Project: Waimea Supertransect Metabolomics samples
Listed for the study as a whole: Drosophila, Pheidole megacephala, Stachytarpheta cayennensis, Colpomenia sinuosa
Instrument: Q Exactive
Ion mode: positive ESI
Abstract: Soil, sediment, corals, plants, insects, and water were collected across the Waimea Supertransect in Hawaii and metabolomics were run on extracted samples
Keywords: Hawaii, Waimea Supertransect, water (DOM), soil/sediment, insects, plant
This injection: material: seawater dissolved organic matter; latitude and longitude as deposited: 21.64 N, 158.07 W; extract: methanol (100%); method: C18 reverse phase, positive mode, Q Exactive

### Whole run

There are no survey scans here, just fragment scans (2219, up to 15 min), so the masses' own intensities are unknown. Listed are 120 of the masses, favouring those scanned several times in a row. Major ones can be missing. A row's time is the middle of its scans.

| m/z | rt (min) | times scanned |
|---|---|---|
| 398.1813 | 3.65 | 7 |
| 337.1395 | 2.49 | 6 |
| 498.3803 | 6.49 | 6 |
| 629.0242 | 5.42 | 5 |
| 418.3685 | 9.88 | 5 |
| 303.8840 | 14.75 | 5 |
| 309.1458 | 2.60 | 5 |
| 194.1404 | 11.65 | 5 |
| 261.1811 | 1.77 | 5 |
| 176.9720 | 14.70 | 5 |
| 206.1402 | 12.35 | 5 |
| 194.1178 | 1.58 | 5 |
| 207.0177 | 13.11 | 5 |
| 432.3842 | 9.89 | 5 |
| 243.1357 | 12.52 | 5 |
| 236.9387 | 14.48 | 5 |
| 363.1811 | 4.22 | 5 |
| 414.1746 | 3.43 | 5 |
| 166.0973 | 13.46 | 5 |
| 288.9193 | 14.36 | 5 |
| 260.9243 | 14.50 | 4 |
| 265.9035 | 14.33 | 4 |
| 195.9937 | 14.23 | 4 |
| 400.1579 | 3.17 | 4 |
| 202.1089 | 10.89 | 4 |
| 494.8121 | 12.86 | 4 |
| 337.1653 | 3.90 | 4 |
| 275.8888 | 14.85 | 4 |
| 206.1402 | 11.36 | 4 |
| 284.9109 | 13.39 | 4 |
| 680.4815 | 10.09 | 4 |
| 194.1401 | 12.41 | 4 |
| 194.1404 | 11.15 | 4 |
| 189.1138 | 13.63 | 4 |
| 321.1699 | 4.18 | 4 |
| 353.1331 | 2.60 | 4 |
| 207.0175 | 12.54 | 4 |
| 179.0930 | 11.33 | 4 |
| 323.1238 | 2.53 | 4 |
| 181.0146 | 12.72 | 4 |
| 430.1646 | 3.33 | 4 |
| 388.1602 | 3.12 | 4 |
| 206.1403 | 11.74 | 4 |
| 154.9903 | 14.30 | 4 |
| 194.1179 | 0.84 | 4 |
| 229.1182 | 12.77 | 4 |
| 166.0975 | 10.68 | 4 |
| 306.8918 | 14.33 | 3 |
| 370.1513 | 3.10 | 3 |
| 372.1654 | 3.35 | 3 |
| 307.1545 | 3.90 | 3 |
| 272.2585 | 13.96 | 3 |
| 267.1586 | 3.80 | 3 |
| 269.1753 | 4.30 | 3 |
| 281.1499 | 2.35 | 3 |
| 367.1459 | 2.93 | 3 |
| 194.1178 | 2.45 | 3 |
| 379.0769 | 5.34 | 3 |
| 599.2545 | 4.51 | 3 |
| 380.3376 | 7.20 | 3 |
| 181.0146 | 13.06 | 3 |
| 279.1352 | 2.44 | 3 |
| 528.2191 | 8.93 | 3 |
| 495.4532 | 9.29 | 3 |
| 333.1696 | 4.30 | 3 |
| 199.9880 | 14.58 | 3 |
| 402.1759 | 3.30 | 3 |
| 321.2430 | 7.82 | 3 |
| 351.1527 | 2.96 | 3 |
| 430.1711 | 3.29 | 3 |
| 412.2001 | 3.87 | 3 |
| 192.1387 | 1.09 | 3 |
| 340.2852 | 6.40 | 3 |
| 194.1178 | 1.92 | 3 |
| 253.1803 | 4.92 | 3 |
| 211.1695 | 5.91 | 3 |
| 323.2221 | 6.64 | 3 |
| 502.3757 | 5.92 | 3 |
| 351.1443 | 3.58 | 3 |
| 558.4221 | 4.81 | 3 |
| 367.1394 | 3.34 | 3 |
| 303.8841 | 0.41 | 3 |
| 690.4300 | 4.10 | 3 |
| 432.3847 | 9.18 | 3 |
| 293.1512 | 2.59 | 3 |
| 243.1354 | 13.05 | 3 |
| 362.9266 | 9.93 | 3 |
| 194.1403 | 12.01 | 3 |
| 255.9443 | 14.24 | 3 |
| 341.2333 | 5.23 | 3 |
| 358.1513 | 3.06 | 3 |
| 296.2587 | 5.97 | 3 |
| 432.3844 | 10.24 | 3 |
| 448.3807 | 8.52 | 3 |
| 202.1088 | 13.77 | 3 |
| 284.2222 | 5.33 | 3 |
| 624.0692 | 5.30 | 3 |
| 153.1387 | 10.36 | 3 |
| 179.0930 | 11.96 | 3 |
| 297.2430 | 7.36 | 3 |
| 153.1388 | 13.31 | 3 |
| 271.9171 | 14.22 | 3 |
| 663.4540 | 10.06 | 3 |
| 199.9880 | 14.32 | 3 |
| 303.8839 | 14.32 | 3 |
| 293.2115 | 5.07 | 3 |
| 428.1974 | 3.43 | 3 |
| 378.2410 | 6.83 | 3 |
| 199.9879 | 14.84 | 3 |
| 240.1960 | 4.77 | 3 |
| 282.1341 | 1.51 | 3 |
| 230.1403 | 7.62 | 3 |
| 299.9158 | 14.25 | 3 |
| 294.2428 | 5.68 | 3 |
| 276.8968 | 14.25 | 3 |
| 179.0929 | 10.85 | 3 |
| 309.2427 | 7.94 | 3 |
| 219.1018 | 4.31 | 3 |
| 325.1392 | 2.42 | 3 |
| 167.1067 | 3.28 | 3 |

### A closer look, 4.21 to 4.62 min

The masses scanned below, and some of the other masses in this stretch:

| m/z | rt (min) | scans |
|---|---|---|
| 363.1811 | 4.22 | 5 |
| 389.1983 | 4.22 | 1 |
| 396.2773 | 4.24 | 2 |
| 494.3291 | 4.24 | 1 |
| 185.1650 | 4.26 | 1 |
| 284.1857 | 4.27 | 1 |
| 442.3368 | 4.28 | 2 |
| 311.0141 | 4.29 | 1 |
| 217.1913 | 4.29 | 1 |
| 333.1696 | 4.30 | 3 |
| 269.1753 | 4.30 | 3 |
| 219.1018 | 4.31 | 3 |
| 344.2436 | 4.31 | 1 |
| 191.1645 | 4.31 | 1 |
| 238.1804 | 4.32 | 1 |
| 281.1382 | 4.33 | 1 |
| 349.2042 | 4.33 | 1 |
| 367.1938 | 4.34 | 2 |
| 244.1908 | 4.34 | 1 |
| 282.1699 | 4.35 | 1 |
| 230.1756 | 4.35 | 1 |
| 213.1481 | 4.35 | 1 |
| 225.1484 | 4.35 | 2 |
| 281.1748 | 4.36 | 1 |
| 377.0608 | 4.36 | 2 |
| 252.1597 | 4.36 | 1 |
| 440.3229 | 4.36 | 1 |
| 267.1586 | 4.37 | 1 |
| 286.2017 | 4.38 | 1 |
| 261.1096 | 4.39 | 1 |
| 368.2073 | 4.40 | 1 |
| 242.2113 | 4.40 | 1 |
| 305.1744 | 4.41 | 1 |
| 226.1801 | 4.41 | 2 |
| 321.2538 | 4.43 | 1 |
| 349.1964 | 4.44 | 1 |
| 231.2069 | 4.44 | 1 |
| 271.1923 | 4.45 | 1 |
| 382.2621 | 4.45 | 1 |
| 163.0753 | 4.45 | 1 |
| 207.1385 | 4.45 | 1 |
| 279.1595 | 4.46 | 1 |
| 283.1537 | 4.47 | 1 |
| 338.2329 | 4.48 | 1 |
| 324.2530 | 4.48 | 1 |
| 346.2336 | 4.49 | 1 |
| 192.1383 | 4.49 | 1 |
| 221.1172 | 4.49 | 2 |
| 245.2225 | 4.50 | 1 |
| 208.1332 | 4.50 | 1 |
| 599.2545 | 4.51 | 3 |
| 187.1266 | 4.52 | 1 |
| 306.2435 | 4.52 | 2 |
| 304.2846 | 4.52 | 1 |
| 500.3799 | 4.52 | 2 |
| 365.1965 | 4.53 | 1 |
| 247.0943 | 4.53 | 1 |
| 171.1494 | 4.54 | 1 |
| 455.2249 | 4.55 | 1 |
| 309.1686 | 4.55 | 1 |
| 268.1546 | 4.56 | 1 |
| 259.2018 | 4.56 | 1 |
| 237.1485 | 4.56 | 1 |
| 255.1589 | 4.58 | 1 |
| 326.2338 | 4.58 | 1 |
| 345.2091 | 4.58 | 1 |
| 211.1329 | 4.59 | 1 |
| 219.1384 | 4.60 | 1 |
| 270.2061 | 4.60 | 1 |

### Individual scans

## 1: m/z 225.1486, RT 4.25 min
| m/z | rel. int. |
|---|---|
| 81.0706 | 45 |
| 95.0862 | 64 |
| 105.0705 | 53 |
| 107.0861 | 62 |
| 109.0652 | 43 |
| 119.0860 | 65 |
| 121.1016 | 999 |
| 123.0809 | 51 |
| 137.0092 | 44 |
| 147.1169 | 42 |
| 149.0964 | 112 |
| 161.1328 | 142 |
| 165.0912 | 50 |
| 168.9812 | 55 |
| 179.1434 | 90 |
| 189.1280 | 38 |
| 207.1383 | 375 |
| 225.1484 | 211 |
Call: C13H21O3+; most likely C13H20O3 as [M+H]+. No structure assigned. Estimated probability 0.93.
Annotated peaks: 81.0706 = C6H9+ (C7H12O3 lost); 95.0862 = C7H11+ (C6H10O3 lost); 105.0705 = C8H9+ (C5H12O3 lost); 107.0861 = C8H11+ (C5H10O3 lost); 109.0652 = C7H9O+ (C6H12O2 lost); 119.0860 = C9H11+ (C4H10O3 lost); 121.1016 = C9H13+ (C4H8O3 lost); 123.0809 = C8H11O+ (C5H10O2 lost); 147.1169 = C11H15+ (C2H6O3 lost); 149.0964 = C10H13O+ (C3H8O2 lost); 161.1328 = C12H17+ (CH2O2 + H2O lost); 165.0912 = C10H13O2+ (C3H8O lost); 179.1434 = C12H19O+ (CH2O2 lost); 207.1383 = C13H19O2+ (H2O lost); 225.1484 = precursor

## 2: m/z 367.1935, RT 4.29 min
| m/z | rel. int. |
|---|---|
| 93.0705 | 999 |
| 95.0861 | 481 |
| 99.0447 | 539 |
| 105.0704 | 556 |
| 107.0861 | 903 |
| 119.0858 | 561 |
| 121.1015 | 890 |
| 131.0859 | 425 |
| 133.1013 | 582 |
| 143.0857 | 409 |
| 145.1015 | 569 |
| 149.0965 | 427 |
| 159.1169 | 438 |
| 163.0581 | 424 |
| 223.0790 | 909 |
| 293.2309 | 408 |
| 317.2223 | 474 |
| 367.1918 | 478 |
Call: Ion formula probably C20H31O4S+. Estimated probability 0.82.
Annotated peaks: 93.0705 = C7H9+; 95.0861 = C7H11+; 99.0447 = C5H7O2+; 105.0704 = C8H9+; 107.0861 = C8H11+; 119.0858 = C9H11+; 121.1015 = C9H13+; 131.0859 = C10H11+; 133.1013 = C10H13+; 143.0857 = C11H11+; 145.1015 = C11H13+; 149.0965 = C10H13O+; 159.1169 = C12H15+; 163.0581 = C10H11S+; 223.0790 = C12H15O2S+ (C8H16O2 lost); 367.1918 = precursor

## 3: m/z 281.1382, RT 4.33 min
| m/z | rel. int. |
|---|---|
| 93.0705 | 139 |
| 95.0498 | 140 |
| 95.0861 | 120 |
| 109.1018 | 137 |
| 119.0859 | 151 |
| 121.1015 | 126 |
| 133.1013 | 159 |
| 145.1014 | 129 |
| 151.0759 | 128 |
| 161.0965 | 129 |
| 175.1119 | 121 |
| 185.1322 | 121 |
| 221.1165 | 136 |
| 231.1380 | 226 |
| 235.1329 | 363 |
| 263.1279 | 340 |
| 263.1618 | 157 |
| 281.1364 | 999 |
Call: Mass differences fit H2O to 263.1279, CH2O2 to 235.1329, C6H10O5 to 119.0859. By mass alone: 145.1014 C11H13+, 133.1013 C10H13+, 121.1015 C9H13+, 119.0859 C9H11+, 109.1018 C8H13+, 95.0861 C7H11+, 95.0498 C6H7O+, 93.0705 C7H9+. Formula: undetermined. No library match.

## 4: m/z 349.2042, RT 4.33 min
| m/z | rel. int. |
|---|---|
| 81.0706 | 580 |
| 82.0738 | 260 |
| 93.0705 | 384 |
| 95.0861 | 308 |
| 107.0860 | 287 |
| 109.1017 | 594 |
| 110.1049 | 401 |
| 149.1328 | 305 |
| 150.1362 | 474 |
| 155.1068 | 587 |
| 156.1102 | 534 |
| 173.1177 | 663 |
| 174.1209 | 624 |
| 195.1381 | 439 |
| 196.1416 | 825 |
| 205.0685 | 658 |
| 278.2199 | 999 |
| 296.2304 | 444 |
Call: By mass alone: 149.1328 C11H17+, 109.1017 C8H13+, 107.0860 C8H11+, 95.0861 C7H11+, 93.0705 C7H9+, 81.0706 C6H9+. Formula: undetermined. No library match.

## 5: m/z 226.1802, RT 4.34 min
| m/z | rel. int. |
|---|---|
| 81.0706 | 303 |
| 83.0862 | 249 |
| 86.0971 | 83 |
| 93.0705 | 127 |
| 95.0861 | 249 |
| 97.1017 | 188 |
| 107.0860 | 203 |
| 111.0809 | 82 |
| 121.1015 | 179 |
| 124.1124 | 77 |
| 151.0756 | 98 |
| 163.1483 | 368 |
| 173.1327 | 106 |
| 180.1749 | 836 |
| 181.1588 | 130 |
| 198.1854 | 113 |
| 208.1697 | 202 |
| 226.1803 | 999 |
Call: Level 3: related to the [M+H-H2O]+ ion of Brassylic acid, O=C(O)CCCCCCCCCCCC(=O)O, with +HN -O (-0.9840 Da). That gives C13H24NO2+. The scaffold is a hypothesis.
Annotated peaks: 81.0706 = C6H9+ (C7H15NO2 lost); 83.0862 = C6H11+ (C7H13NO2 lost); 93.0705 = C7H9+ (C6H15NO2 lost); 95.0861 = C7H11+ (C6H13NO2 lost); 97.1017 = C7H13+ (C6H11NO2 lost); 107.0860 = C8H11+ (C5H13NO2 lost); 111.0809 = C7H11O+ (C6H13NO lost); 121.1015 = C9H13+ (C4H11NO2 lost); 124.1124 = C8H14N+ (C5H10O2 lost); 163.1483 = C12H19+ (CH5NO2 lost); 173.1327 = C13H17+ (2 H2O + NH3 lost); 180.1749 = C12H22N+ (CH2O2 lost); 181.1588 = C12H21O+ (CH3NO lost); 208.1697 = C13H22NO+ (H2O lost); 226.1803 = precursor

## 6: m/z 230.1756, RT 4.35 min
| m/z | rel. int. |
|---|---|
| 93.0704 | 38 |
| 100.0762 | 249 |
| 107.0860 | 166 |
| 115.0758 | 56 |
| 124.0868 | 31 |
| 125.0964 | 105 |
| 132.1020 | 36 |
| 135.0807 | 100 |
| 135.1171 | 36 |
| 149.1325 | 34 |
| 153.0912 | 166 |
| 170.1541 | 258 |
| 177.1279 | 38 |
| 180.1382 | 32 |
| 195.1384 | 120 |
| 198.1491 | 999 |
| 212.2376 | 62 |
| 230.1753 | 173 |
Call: C12H24NO3+; most likely C12H23NO3 as [M+H]+. No structure assigned. Estimated probability 0.76.
Annotated peaks: 100.0762 = C5H10NO+ (C7H14O2 lost); 107.0860 = C8H11+; 115.0758 = C6H11O2+ (C6H13NO lost); 125.0964 = C8H13O+ (C4H11NO2 lost); 135.0807 = C9H11O+; 153.0912 = C9H13O2+; 170.1541 = C10H20NO+ (C2H4O2 lost); 195.1384 = C12H19O2+ (H2O + NH3 lost); 198.1491 = C11H20NO2+ (CH4O lost); 230.1753 = precursor

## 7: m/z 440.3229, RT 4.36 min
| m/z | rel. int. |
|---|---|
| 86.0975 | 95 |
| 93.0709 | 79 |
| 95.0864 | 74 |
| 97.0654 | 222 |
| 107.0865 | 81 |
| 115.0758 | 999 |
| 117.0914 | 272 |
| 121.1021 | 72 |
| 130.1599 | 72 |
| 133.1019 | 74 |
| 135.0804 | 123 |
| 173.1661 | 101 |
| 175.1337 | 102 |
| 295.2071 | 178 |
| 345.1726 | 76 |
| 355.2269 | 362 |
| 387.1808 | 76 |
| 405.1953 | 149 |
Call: C21H46NO8+; most likely C21H42O8 as [M+NH4]+. No structure assigned. Estimated probability 0.89. Class: Organooxygen compounds.
Annotated peaks: 93.0709 = C7H9+; 95.0864 = C7H11+; 97.0654 = C6H9O+; 107.0865 = C8H11+; 115.0758 = C6H11O2+; 117.0914 = C6H13O2+; 121.1021 = C9H13+; 133.1019 = C10H13+; 135.0804 = C9H11O+; 175.1337 = C9H19O3+

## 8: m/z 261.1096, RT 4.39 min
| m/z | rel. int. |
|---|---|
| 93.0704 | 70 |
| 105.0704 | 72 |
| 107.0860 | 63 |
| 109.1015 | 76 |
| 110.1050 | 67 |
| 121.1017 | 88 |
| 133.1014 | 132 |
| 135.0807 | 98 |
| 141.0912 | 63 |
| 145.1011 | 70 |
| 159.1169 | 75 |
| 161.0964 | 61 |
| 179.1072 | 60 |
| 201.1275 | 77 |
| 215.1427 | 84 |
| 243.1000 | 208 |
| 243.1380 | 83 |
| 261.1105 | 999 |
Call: C13H18NaO4+; most likely C13H18O4 as [M+Na]+. No structure assigned. This scan alone may not settle the call. Estimated probability 0.83.
Annotated peaks: 93.0704 = C7H9+ (C6H9NaO4 lost); 105.0704 = C8H9+ (C5H9NaO4 lost); 107.0860 = C8H11+ (C5H7NaO4 lost); 109.1015 = C8H13+ (C5H5NaO4 lost); 121.1017 = C9H13+ (C4H5NaO4 lost); 133.1014 = C10H13+ (C3H5NaO4 lost); 135.0807 = C9H11O+ (C4H7NaO3 lost); 141.0912 = C8H13O2+ (C5H5NaO2 lost); 145.1011 = C11H13+ (C2H5NaO4 lost); 159.1169 = C12H15+ (CH3NaO4 lost); 161.0964 = C11H13O+ (C2H5NaO3 lost); 179.1072 = C11H15O2+ (C2H3NaO2 lost); 243.1000 = C13H16NaO3+ (H2O lost); 261.1105 = precursor

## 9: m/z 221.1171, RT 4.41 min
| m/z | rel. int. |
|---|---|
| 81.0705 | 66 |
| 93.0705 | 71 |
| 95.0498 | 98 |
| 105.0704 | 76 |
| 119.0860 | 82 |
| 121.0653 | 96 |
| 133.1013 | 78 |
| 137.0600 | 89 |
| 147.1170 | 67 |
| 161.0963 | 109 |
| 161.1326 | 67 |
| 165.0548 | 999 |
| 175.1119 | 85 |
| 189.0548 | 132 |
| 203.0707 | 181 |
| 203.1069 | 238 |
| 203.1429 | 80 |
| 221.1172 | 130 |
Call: The ion is C13H17O3+. Estimated probability 1.00.
Annotated peaks: 81.0705 = C6H9+ (C7H8O3 lost); 93.0705 = C7H9+ (C6H8O3 lost); 95.0498 = C6H7O+ (C7H10O2 lost); 105.0704 = C8H9+ (C5H8O3 lost); 119.0860 = C9H11+ (C4H6O3 lost); 121.0653 = C8H9O+ (C5H8O2 lost); 133.1013 = C10H13+ (C3H4O3 lost); 137.0600 = C8H9O2+ (C5H8O lost); 147.1170 = C11H15+ (C2H2O3 lost); 161.0963 = C11H13O+ (C2H4O2 lost); 165.0548 = C9H9O3+ (C4H8 lost); 175.1119 = C12H15O+ (CH2O2 lost); 203.1069 = C13H15O2+ (H2O lost); 221.1172 = precursor

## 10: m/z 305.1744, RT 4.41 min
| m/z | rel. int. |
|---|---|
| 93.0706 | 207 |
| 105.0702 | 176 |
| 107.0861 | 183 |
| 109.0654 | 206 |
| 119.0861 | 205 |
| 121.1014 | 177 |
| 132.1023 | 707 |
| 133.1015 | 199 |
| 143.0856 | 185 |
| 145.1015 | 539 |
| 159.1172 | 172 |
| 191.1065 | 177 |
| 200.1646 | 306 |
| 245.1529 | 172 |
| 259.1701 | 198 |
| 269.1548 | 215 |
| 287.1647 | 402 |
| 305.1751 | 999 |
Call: The ion is C18H25O4+. Estimated probability 1.00.
Annotated peaks: 93.0706 = C7H9+; 105.0702 = C8H9+; 107.0861 = C8H11+ (C10H14O4 lost); 109.0654 = C7H9O+ (C11H16O3 lost); 119.0861 = C9H11+ (C9H14O4 lost); 121.1014 = C9H13+ (C9H12O4 lost); 133.1015 = C10H13+ (C8H12O4 lost); 143.0856 = C11H11+ (C7H14O4 lost); 145.1015 = C11H13+ (C7H12O4 lost); 159.1172 = C12H15+ (C6H10O4 lost); 191.1065 = C12H15O2+ (C6H10O2 lost); 259.1701 = C17H23O2+ (CH2O2 lost); 269.1548 = C18H21O2+ (2 H2O lost); 287.1647 = C18H23O3+ (H2O lost); 305.1751 = precursor

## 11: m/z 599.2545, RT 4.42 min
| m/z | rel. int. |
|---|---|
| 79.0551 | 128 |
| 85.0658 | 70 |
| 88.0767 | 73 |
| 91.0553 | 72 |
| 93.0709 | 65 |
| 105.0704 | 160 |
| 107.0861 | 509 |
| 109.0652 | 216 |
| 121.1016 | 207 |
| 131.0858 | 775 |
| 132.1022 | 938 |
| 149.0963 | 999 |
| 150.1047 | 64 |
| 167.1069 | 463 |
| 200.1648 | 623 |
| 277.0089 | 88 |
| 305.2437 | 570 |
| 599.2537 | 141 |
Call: By mass alone: 132.1022 C6H14NO2+, 131.0858 C10H11+, 121.1016 C9H13+, 109.0652 C7H9O+, 107.0861 C8H11+, 105.0704 C8H9+, 93.0709 C7H9+, 88.0767 C4H10NO+, 85.0658 C5H9O+, 79.0551 C6H7+. Formula: undetermined. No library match.

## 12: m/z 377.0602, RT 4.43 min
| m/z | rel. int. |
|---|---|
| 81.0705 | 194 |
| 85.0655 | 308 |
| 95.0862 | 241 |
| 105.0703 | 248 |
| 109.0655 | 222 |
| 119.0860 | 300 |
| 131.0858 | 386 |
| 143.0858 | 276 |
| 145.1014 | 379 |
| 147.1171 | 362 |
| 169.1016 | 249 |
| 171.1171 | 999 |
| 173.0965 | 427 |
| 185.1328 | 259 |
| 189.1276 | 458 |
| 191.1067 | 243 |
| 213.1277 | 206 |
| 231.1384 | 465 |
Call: By mass alone: 171.1171 C13H15+, 169.1016 C13H13+, 147.1171 C11H15+, 145.1014 C11H13+, 143.0858 C11H11+, 131.0858 C10H11+, 119.0860 C9H11+, 109.0655 C7H9O+, 105.0703 C8H9+, 95.0862 C7H11+, 85.0655 C5H9O+, 81.0705 C6H9+. Formula: undetermined. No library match.

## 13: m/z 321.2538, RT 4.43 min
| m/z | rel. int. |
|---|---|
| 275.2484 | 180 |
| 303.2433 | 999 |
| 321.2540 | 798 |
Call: C19H33N2O2+; most likely C19H32N2O2 as [M+H]+. No structure assigned. Estimated probability 0.88.
Annotated peaks: 275.2484 = C18H31N2+ (CH2O2 lost); 303.2433 = C19H31N2O+ (H2O lost); 321.2540 = precursor

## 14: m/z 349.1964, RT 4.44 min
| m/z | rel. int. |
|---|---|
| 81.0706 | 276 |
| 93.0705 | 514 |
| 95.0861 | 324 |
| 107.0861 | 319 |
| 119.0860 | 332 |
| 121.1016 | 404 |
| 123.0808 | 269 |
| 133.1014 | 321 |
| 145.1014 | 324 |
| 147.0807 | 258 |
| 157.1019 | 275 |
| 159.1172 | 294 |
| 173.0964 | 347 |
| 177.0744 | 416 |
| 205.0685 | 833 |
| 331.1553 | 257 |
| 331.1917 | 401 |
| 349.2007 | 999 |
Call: By mass alone: 159.1172 C12H15+, 157.1019 C12H13+, 145.1014 C11H13+, 133.1014 C10H13+, 123.0808 C8H11O+, 121.1016 C9H13+, 119.0860 C9H11+, 107.0861 C8H11+, 95.0861 C7H11+, 93.0705 C7H9+, 81.0706 C6H9+. Formula: undetermined. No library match.

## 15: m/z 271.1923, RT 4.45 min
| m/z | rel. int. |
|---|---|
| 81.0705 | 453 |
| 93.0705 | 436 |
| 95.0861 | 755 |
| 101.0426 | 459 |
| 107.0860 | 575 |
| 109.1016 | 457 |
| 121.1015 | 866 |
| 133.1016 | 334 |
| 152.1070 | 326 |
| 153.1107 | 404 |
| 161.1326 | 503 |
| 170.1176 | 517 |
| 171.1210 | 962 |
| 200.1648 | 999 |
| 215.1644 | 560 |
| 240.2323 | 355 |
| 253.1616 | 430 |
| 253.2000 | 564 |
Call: By mass alone: 121.1015 C9H13+, 109.1016 C8H13+, 107.0860 C8H11+, 95.0861 C7H11+, 93.0705 C7H9+, 81.0705 C6H9+. Formula: undetermined. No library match.

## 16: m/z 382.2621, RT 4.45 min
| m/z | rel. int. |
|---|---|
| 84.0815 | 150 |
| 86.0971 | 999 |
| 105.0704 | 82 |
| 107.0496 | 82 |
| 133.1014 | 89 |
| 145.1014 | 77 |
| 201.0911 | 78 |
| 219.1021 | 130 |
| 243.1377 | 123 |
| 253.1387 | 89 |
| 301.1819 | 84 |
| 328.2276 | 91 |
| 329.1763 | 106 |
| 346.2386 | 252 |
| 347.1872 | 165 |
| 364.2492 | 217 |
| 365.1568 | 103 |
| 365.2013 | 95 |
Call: By mass alone: 145.1014 C11H13+, 133.1014 C10H13+, 107.0496 C7H7O+, 105.0704 C8H9+, 86.0971 C5H12N+, 84.0815 C5H10N+. Formula: undetermined. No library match.

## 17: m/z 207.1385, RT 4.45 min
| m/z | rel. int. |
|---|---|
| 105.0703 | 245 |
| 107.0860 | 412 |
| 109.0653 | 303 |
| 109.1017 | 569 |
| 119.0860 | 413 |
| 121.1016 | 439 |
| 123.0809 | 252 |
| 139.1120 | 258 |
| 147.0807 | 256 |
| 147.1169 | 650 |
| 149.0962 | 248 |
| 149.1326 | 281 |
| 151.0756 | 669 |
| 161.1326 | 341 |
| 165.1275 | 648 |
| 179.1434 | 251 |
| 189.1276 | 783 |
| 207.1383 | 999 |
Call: The ion is C13H19O2+. Estimated probability 1.00.
Annotated peaks: 105.0703 = C8H9+ (C5H10O2 lost); 107.0860 = C8H11+ (C5H8O2 lost); 109.0653 = C7H9O+ (C6H10O lost); 109.1017 = C8H13+ (C5H6O2 lost); 119.0860 = C9H11+ (C4H8O2 lost); 121.1016 = C9H13+ (C4H6O2 lost); 123.0809 = C8H11O+ (C5H8O lost); 139.1120 = C9H15O+ (C4H4O lost); 147.0807 = C10H11O+ (C3H8O lost); 147.1169 = C11H15+ (C2H4O2 lost); 149.0962 = C10H13O+ (C3H6O lost); 149.1326 = C11H17+ (C2H2O2 lost); 151.0756 = C9H11O2+ (C4H8 lost); 161.1326 = C12H17+ (CH2O2 lost); 165.1275 = C11H17O+ (C2H2O lost); 179.1434 = C12H19O+ (CO lost); 189.1276 = C13H17O+ (H2O lost); 207.1383 = precursor

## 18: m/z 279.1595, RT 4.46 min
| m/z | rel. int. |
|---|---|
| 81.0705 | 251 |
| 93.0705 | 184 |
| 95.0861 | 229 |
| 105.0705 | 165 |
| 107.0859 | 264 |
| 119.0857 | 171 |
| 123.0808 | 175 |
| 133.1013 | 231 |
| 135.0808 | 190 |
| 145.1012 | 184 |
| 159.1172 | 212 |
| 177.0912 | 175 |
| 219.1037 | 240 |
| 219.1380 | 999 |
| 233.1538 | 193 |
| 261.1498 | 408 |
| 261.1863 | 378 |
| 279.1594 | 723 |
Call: Mass differences fit H2O to 261.1498, CH2O2 to 233.1538, C2H4O2 to 219.1380, C6H10O4 to 133.1013. By mass alone: 159.1172 C12H15+, 145.1012 C11H13+, 135.0808 C9H11O+, 133.1013 C10H13+, 123.0808 C8H11O+, 119.0857 C9H11+, 107.0859 C8H11+, 105.0705 C8H9+, 95.0861 C7H11+, 93.0705 C7H9+, 81.0705 C6H9+. Formula: undetermined. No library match.

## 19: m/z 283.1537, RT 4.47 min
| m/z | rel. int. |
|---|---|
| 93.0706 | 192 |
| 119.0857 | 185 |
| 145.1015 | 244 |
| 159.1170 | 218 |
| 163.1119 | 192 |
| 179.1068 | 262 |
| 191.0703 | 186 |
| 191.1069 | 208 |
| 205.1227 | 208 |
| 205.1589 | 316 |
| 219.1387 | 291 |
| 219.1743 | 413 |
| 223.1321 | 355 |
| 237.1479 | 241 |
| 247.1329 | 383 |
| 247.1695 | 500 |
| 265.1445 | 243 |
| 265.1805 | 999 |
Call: C15H23O5+; most likely C15H22O5 as [M+H]+. No structure assigned. Estimated probability 0.76.
Annotated peaks: 93.0706 = C7H9+ (C8H14O5 lost); 119.0857 = C9H11+ (C6H12O5 lost); 145.1015 = C11H13+ (C4H10O5 lost); 159.1170 = C12H15+ (C3H8O5 lost); 163.1119 = C11H15O+ (C4H8O4 lost); 179.1068 = C11H15O2+ (C4H8O3 lost); 191.1069 = C12H15O2+ (C3H8O3 lost); 205.1227 = C13H17O2+ (C2H6O3 lost); 205.1589 = C14H21O+ (CH2O4 lost); 219.1387 = C14H19O2+ (CH2O2 + H2O lost); 265.1445 = C15H21O4+ (H2O lost)

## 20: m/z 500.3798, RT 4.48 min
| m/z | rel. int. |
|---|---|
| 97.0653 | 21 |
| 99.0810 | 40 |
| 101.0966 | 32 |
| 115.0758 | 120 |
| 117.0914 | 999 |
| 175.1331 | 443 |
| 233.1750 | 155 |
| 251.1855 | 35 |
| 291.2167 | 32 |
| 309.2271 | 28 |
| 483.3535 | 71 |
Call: [M+NH4]+ of C24H50O9; best candidate, uncertain: PPG (8), CC(O)COC(C)COC(C)COC(C)COC(C)COC(C)COC(C)COC(C)CO. Estimated probability 0.66. Class: Organooxygen compounds.
Structure candidates for C24H50O9 [M+NH4]+, most likely first: PPG (8), CC(O)COC(C)COC(C)COC(C)COC(C)COC(C)COC(C)COC(C)CO 0.66; OCCCOCCCOCCCOCCCOCCCOCCCOCCCOCCCO 0.05; CC(O)COC(C)COC(C)COC(C)COCC(C)OCC(C)OCC(C)OCC(C)O 0.04; something else 0.25
Annotated peaks: 99.0810 = C6H11O+; 115.0758 = C6H11O2+; 117.0914 = C6H13O2+; 175.1331 = C9H19O3+; 233.1750 = C12H25O4+; 483.3535 = C24H51O9+ (NH3 lost)

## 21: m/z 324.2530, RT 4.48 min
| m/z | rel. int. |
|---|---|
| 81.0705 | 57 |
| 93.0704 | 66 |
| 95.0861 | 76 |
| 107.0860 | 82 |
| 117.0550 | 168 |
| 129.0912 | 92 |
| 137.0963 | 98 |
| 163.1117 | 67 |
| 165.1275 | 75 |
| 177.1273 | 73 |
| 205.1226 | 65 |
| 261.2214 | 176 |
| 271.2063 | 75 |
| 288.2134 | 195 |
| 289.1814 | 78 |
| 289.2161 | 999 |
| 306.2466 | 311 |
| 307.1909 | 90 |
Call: The ion is C19H34NO3+.

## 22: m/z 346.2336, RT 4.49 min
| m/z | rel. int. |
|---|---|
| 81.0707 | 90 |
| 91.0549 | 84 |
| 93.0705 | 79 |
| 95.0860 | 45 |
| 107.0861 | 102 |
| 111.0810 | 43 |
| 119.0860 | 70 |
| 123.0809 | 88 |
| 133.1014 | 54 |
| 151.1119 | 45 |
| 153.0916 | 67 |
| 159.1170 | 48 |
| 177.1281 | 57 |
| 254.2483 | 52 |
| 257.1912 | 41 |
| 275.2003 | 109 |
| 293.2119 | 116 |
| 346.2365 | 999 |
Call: By mass alone: 133.1014 C10H13+, 123.0809 C8H11O+, 119.0860 C9H11+, 111.0810 C7H11O+, 107.0861 C8H11+, 95.0860 C7H11+, 93.0705 C7H9+, 91.0549 C7H7+, 81.0707 C6H9+. Ranked ion formulas (unconfirmed): C16H32N3O5+, score 0.37. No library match.

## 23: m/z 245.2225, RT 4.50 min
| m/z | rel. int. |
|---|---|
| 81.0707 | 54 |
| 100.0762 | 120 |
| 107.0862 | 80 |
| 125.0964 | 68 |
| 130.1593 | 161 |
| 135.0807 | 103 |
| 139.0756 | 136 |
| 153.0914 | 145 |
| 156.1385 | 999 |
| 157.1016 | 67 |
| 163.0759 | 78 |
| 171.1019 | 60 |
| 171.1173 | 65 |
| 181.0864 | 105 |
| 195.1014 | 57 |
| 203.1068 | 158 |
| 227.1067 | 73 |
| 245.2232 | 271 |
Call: Ion formula probably C13H29N2O2+. Estimated probability 0.78.
Annotated peaks: 81.0707 = C6H9+; 100.0762 = C5H10NO+ (C8H19NO lost); 107.0862 = C8H11+; 125.0964 = C8H13O+; 130.1593 = C8H20N+ (C5H9NO2 lost); 156.1385 = C9H18NO+ (C4H11NO lost); 245.2232 = precursor

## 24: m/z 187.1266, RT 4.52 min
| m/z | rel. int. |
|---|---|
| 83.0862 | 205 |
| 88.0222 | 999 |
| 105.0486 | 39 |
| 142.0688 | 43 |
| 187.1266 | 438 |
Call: [M+H]+ of C9H18N2S, probably 3-cyclohexyl-1,1-dimethylthiourea, CN(C)C(=S)NC1CCCCC1. Estimated probability 0.75.
Structure candidates for C9H18N2S [M+H]+, most likely first: 3-cyclohexyl-1,1-dimethylthiourea, CN(C)C(=S)NC1CCCCC1 0.75; something else 0.25
Annotated peaks: 83.0862 = C6H11+ (piece *C1CCCCC1); 88.0222 = C3H6NS+ (C6H13N lost); 142.0688 = C7H12NS+ (C2H7N lost); 187.1266 = precursor

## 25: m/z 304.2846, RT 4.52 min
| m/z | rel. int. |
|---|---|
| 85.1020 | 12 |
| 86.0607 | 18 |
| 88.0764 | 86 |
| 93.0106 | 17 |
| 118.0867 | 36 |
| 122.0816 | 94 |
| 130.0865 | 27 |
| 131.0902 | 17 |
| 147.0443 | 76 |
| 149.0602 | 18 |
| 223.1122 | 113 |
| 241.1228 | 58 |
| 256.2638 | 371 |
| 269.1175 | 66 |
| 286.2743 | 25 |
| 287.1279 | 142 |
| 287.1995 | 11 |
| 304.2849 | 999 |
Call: Ion formula probably C17H38NO3+. Estimated probability 0.69.
Annotated peaks: 86.0607 = C4H8NO+; 88.0764 = C4H10NO+; 118.0867 = C5H12NO2+ (C12H26O lost); 122.0816 = C4H12NO3+ (C13H26 lost); 130.0865 = C6H12NO2+; 256.2638 = C16H34NO+ (CH4O2 lost); 286.2743 = C17H36NO2+ (H2O lost); 304.2849 = precursor

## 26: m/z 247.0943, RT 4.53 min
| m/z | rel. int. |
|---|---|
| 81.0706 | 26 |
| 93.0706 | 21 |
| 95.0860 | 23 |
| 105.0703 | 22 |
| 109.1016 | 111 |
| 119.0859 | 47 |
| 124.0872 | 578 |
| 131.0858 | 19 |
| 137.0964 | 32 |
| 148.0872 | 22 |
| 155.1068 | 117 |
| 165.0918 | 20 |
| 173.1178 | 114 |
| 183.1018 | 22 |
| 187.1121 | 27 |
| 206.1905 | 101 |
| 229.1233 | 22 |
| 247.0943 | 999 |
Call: C12H16NaO4+; most likely C12H16O4 as [M+Na]+. No structure assigned. Estimated probability 0.79.
Annotated peaks: 81.0706 = C6H9+ (C6H7NaO4 lost); 95.0860 = C7H11+ (C5H5NaO4 lost); 109.1016 = C8H13+ (C4H3NaO4 lost); 119.0859 = C9H11+ (C3H5NaO4 lost); 137.0964 = C9H13O+ (C3H3NaO3 lost); 155.1068 = C9H15O2+ (C3HNaO2 lost); 247.0943 = precursor

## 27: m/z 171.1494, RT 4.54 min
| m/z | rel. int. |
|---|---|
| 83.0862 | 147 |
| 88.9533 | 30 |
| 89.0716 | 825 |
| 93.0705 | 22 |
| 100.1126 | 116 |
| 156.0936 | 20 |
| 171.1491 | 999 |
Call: C9H19N2O+; most likely C9H18N2O as [M+H]+. No structure assigned. Estimated probability 0.92.
Structure candidates for C9H18N2O [M+H]+, most likely first: 2-amino-N-cyclohexylpropanamide, CC(N)C(=O)NC1CCCCC1 0.06; 2-(methylamino)-N-(1-methylcyclopentyl)acetamide, CNCC(=O)NC1(C)CCCC1 0.04; 1-Cyclohexyl-3-ethylurea, CCNC(=O)NC1CCCCC1 0.04; something else 0.86
Annotated peaks: 83.0862 = C6H11+ (C3H8N2O lost); 89.0716 = C3H9N2O+ (C6H10 lost); 100.1126 = C6H14N+ (C3H5NO lost); 171.1491 = precursor

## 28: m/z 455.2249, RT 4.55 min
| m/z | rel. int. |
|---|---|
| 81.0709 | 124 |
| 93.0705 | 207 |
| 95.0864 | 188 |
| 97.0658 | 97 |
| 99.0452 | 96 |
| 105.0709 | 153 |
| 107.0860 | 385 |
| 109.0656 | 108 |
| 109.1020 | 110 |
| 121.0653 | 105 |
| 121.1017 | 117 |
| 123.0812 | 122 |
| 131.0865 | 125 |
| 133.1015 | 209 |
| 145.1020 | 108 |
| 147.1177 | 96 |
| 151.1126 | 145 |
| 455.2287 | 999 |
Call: By mass alone: 151.1126 C10H15O+, 147.1177 C11H15+, 145.1020 C11H13+, 133.1015 C10H13+, 131.0865 C10H11+, 123.0812 C8H11O+, 121.1017 C9H13+, 121.0653 C8H9O+, 109.1020 C8H13+, 109.0656 C7H9O+, 107.0860 C8H11+, 105.0709 C8H9+, 97.0658 C6H9O+, 95.0864 C7H11+, 93.0705 C7H9+, 81.0709 C6H9+. Ranked ion formulas (unconfirmed): C21H36NaO9+, score 0.21. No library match.

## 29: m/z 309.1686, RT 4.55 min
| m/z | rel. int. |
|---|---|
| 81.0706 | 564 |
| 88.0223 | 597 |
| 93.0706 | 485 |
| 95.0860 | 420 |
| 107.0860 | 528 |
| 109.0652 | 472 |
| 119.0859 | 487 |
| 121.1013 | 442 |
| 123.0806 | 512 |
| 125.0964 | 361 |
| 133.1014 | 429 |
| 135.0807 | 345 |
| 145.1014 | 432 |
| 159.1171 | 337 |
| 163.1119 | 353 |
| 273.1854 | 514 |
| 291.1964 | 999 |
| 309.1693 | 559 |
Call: Ion formula probably C17H25O5+. This scan alone may not settle the call. Estimated probability 0.75.
Annotated peaks: 81.0706 = C6H9+; 93.0706 = C7H9+; 95.0860 = C7H11+; 107.0860 = C8H11+; 109.0652 = C7H9O+; 119.0859 = C9H11+ (C8H14O5 lost); 121.1013 = C9H13+ (C8H12O5 lost); 123.0806 = C8H11O+ (C9H14O4 lost); 125.0964 = C8H13O+ (C9H12O4 lost); 133.1014 = C10H13+ (C7H12O5 lost); 135.0807 = C9H11O+ (C8H14O4 lost); 145.1014 = C11H13+ (C6H12O5 lost); 159.1171 = C12H15+ (C5H10O5 lost); 163.1119 = C11H15O+ (C6H10O4 lost); 309.1693 = precursor

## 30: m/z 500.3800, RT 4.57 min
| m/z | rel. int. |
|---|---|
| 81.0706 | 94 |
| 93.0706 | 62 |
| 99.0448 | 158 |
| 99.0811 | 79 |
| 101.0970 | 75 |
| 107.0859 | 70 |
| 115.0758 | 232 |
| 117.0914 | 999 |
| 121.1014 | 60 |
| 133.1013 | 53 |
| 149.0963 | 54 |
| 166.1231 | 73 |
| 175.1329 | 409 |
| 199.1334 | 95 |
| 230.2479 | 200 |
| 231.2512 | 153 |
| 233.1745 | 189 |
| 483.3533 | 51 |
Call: The ion is C24H54NO9+. Estimated probability 1.00. Class: Organooxygen compounds.
Annotated peaks: 81.0706 = C6H9+; 93.0706 = C7H9+; 99.0448 = C5H7O2+; 99.0811 = C6H11O+; 101.0970 = C6H13O+; 107.0859 = C8H11+; 115.0758 = C6H11O2+; 117.0914 = C6H13O2+; 121.1014 = C9H13+; 133.1013 = C10H13+; 149.0963 = C10H13O+; 166.1231 = C10H16NO+; 175.1329 = C9H19O3+; 199.1334 = C11H19O3+; 230.2479 = C14H32NO+; 483.3533 = C24H51O9+ (NH3 lost)

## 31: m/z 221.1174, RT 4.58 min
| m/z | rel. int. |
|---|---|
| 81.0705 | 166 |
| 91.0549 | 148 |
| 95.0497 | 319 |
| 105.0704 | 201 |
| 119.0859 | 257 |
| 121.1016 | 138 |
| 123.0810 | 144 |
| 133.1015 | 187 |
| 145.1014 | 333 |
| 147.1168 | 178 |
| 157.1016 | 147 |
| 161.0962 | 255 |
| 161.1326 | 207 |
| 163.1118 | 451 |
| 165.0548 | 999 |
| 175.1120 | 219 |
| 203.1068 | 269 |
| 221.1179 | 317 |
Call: The ion is C13H17O3+. Estimated probability 1.00.
Annotated peaks: 81.0705 = C6H9+ (C7H8O3 lost); 91.0549 = C7H7+ (C6H10O3 lost); 95.0497 = C6H7O+ (C7H10O2 lost); 105.0704 = C8H9+ (C5H8O3 lost); 119.0859 = C9H11+ (C4H6O3 lost); 121.1016 = C9H13+ (C4H4O3 lost); 123.0810 = C8H11O+ (C5H6O2 lost); 133.1015 = C10H13+ (C3H4O3 lost); 145.1014 = C11H13+ (C2H4O3 lost); 147.1168 = C11H15+ (C2H2O3 lost); 157.1016 = C12H13+ (CH2O2 + H2O lost); 161.0962 = C11H13O+ (C2H4O2 lost); 163.1118 = C11H15O+ (C2H2O2 lost); 165.0548 = C9H9O3+ (C4H8 lost); 175.1120 = C12H15O+ (CH2O2 lost); 203.1068 = C13H15O2+ (H2O lost); 221.1179 = precursor

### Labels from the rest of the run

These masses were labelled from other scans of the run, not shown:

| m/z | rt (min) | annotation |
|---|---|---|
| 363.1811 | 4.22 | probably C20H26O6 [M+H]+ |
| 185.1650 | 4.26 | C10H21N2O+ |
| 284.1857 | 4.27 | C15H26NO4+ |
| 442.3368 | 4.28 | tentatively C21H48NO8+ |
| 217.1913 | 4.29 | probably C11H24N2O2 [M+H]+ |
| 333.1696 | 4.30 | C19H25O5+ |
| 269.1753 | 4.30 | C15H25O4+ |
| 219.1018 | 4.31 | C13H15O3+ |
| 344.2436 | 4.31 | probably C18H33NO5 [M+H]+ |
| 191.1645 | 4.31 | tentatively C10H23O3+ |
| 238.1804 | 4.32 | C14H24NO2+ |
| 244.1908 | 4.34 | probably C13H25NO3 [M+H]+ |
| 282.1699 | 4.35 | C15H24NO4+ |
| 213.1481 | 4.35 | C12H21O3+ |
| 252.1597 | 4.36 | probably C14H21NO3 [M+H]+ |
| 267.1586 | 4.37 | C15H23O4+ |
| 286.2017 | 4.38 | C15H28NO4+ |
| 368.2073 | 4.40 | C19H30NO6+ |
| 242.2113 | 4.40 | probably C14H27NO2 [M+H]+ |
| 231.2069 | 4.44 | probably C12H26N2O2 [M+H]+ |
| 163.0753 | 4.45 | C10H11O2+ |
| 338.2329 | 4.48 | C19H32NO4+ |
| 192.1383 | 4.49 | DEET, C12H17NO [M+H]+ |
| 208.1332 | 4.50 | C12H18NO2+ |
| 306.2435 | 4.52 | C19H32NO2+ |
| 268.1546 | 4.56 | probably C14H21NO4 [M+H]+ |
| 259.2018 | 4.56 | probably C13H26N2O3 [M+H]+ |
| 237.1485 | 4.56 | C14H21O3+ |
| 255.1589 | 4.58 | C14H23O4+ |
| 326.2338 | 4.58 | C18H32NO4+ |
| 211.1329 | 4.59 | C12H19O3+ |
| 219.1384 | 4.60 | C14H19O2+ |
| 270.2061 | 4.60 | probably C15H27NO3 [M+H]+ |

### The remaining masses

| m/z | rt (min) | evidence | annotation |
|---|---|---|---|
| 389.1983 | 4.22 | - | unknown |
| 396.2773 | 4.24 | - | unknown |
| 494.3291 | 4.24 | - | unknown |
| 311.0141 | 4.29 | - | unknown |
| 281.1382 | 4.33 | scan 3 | unknown |
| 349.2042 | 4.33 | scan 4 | unknown |
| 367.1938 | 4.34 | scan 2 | tentatively C20H31O4S+ |
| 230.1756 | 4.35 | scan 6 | probably C12H23NO3 [M+H]+ |
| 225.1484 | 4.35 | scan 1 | probably C13H20O3 [M+H]+ |
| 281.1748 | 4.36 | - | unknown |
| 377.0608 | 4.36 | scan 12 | unknown |
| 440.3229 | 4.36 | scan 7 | probably C21H42O8 [M+NH4]+ |
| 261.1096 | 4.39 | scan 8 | probably C13H18O4 [M+Na]+ |
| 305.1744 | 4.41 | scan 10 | C18H25O4+ |
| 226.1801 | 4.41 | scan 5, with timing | probably [M+H-H2O]+ of the molecule that gives 244.1908 (C13H25NO3) |
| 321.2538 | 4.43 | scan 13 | probably C19H32N2O2 [M+H]+ |
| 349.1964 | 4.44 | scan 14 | unknown |
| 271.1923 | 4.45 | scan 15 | unknown |
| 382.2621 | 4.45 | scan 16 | unknown |
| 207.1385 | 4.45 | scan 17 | C13H19O2+ |
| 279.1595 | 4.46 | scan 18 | unknown |
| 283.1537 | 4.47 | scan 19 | probably C15H22O5 [M+H]+ |
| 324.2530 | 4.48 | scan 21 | probably C19H34NO3+ |
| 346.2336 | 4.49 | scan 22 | unknown |
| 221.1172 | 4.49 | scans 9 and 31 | C13H17O3+ |
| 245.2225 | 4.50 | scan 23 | tentatively C13H29N2O2+ |
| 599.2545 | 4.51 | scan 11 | unknown |
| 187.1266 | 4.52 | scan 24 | likely 3-cyclohexyl-1,1-dimethylthiourea, C9H18N2S [M+H]+ |
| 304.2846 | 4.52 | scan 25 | tentatively C17H38NO3+ |
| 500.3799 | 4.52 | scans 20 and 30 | tentatively PPG (8), C24H50O9 [M+NH4]+, usually a lab contaminant |
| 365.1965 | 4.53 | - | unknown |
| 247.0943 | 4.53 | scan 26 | probably C12H16O4 [M+Na]+ |
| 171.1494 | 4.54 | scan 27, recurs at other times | probably C9H18N2O [M+H]+ (perhaps background, or a peak's tail) |
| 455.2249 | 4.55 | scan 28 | unknown |
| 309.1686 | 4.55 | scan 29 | tentatively C17H25O5+ |
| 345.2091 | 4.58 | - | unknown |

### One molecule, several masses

- At 4.34 min, 2 masses probably come from one molecule, C13H25NO3: 244.1908 [M+H]+ and 226.1801 [M+H-H2O]+.